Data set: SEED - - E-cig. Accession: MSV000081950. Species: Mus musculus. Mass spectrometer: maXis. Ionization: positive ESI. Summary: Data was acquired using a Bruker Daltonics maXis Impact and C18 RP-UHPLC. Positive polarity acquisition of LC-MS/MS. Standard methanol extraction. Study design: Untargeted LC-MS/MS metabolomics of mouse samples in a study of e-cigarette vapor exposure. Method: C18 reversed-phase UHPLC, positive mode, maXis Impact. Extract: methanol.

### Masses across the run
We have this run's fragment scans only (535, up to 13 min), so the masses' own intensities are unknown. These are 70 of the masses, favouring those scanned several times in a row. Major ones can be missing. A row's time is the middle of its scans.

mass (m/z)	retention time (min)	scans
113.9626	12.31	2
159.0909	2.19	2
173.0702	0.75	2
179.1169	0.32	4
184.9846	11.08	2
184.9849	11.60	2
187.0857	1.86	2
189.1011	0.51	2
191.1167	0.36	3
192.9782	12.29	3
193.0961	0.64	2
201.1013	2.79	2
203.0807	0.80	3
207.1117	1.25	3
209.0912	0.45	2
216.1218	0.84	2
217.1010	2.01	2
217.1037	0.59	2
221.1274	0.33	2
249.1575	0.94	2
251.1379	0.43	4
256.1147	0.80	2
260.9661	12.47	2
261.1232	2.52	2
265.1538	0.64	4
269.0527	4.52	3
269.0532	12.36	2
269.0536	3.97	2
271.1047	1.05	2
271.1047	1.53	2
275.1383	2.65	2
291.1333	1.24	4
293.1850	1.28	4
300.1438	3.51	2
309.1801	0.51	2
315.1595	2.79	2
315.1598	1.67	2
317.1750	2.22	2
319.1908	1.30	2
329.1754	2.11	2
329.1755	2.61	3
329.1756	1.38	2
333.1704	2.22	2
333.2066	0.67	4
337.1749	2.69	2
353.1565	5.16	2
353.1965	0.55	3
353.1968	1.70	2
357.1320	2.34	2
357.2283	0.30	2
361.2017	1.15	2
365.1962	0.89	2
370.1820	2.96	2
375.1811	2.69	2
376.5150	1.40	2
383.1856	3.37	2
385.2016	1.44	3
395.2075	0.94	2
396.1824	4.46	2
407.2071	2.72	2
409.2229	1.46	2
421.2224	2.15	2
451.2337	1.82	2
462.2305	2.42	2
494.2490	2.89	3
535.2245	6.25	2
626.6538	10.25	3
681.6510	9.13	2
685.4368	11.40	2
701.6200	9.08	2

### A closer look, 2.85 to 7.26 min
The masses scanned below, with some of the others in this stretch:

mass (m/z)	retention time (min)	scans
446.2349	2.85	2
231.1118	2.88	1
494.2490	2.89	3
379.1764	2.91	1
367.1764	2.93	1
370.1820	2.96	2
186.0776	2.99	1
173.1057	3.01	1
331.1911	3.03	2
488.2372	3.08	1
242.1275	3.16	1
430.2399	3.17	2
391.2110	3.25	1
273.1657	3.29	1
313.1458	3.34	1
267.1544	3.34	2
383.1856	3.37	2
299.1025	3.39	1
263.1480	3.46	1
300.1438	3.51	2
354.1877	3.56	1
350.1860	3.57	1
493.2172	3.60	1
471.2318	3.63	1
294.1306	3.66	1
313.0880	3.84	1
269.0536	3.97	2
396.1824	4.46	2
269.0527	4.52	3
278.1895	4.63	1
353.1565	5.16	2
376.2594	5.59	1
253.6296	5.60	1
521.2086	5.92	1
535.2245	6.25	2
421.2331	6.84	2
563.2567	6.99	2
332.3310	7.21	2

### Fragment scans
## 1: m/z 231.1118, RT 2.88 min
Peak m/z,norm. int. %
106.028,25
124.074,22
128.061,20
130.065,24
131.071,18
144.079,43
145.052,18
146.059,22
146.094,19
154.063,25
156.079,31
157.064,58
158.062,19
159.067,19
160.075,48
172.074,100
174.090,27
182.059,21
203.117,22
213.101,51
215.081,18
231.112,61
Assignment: Composition C13H15N2O2+; not identified further.
Fragment ions:
- 106.028 C6H4NO+
- 124.074 C7H10NO+
- 128.061 C10H8+•
- 131.071 C9H9N+•
- 146.059 C9H8NO+ (loss of C4H7NO)
- 154.063 C11H8N+ (loss of C2H7NO2)
- 156.079 C11H10N+ (loss of C2H5NO2)
- 157.064 C11H9O+ (loss of C2H6N2O)
- 160.075 C10H10NO+ (loss of C3H5NO)
- 172.074 C11H10NO+ (loss of C2H5NO)
- 174.090 C11H12NO+ (loss of C2H3NO)
- 182.059 C12H8NO+
- 213.101 C13H13N2O+ (loss of H2O)
- 215.081 C12H11N2O2+ (loss of CH4)
- 231.112 precursor

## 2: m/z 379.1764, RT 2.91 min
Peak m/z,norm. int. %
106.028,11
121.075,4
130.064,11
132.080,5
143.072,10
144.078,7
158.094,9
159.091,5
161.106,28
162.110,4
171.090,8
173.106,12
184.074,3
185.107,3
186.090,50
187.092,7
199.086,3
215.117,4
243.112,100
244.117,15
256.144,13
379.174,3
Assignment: No confident formula. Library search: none.

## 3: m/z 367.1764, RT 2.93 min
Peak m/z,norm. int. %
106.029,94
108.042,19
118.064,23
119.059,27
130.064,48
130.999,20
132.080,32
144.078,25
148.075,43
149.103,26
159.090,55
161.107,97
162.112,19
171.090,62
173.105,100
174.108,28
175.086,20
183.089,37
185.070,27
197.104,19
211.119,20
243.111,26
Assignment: By mass alone: 119.059 C7H7N2+, 118.064 C8H8N+. No confident formula. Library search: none.

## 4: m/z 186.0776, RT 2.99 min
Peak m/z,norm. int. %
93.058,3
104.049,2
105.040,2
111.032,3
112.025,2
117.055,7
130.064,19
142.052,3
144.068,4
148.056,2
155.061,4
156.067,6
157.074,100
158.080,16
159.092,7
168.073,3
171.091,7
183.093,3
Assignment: By mass alone: 157.074 C10H9N2+. No confident formula. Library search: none.

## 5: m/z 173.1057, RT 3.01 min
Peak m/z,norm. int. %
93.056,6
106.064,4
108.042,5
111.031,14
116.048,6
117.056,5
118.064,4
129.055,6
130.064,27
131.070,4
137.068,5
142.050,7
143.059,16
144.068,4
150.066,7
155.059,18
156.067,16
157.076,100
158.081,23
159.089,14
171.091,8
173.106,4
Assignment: Ion formula probably C11H13N2+.
Fragment ions:
- 106.064 C7H8N+ (loss of C4H5N)
- 116.048 C8H6N+ (loss of C3H7N)
- 143.059 C9H7N2+ (loss of C2H6)
- 157.076 C10H9N2+ (loss of CH4)

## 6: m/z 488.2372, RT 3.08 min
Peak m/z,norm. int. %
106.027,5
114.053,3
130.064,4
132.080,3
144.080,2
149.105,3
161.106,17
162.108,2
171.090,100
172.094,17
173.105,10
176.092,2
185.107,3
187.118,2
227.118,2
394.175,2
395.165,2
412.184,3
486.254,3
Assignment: No confident formula. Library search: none.

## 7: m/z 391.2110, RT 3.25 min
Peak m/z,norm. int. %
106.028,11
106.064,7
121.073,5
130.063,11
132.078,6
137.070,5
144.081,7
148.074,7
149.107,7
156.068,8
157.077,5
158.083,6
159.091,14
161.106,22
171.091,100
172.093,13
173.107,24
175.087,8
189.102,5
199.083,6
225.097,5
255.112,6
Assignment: By mass alone: 106.064 C7H8N+. No confident formula. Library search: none.

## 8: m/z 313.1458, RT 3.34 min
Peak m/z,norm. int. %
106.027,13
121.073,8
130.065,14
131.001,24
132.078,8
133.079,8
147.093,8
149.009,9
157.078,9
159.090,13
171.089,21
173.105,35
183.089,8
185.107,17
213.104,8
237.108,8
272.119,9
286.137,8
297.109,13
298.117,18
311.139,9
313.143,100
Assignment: No confident formula. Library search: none.

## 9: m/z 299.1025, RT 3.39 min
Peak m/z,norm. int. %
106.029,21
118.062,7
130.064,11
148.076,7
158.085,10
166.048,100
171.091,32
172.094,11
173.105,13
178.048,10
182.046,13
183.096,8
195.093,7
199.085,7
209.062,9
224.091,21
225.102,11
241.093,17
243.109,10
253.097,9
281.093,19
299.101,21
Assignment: Mass differences fit H2O to 281.093, C2H2O3 to 225.102, C2H8NO4P to 158.085. No confident formula. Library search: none.

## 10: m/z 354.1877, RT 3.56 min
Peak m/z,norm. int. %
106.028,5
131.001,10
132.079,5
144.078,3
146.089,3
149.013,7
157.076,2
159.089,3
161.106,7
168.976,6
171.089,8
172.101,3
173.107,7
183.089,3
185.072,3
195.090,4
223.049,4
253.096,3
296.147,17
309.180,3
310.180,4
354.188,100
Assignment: No confident formula. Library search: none.

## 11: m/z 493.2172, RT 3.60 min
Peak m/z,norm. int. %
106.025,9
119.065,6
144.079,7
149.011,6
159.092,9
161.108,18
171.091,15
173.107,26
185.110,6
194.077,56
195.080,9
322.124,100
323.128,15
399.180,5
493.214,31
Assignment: No confident formula. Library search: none.

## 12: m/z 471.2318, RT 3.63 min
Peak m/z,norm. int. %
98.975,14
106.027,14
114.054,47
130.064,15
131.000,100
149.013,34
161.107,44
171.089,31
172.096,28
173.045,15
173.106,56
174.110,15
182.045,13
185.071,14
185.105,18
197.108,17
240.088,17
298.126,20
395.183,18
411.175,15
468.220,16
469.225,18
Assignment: By mass alone: 172.096 C8H14NO3+, 114.054 C5H8NO2+. No confident formula. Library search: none.

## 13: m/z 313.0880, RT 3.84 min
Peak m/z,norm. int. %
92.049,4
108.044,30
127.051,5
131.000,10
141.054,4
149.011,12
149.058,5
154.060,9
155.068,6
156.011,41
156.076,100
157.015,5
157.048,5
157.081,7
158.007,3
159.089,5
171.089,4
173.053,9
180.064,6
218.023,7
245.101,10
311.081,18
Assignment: By mass alone: 156.076 C6H10N3O2+, 108.044 C6H6NO+. No confident formula. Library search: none.

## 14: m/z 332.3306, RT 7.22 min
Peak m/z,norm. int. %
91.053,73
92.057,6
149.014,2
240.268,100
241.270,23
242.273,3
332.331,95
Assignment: Benzyl-dimethyl-tetradecylammonium, CCCCCCCCCCCCCC[N+](C)(C)Cc1ccccc1 or a close isomer (C23H42N, [M]+).
Fragment ions:
- 91.053 C7H7+
- 240.268 C16H34N+ (loss of C7H8)
- 332.331 precursor

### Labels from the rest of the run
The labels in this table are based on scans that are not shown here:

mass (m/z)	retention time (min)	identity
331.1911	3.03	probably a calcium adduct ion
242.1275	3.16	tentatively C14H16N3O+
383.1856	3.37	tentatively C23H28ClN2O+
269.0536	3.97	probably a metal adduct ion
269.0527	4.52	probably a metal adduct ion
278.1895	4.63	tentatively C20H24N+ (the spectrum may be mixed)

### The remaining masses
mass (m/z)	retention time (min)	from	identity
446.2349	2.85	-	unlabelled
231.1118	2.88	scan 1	C13H15N2O2+
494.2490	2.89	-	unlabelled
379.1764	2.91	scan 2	unlabelled
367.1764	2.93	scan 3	unlabelled
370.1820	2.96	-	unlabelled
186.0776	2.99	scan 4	unlabelled
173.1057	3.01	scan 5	tentatively C11H13N2+
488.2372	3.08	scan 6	unlabelled
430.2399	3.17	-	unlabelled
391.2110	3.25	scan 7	unlabelled
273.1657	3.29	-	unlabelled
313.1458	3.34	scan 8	unlabelled
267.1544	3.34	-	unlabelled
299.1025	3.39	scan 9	unlabelled
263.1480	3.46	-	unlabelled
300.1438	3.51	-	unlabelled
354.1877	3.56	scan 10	unlabelled
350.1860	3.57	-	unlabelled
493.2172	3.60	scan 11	unlabelled
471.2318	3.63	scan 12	unlabelled
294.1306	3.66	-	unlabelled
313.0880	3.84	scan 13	unlabelled
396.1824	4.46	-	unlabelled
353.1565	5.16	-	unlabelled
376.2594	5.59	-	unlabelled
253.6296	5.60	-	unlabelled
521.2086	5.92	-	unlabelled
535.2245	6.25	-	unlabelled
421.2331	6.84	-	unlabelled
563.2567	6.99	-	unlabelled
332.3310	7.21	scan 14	Benzyl-dimethyl-tetradecylammonium or an isomer, C23H42N [M]+, usually a lab contaminant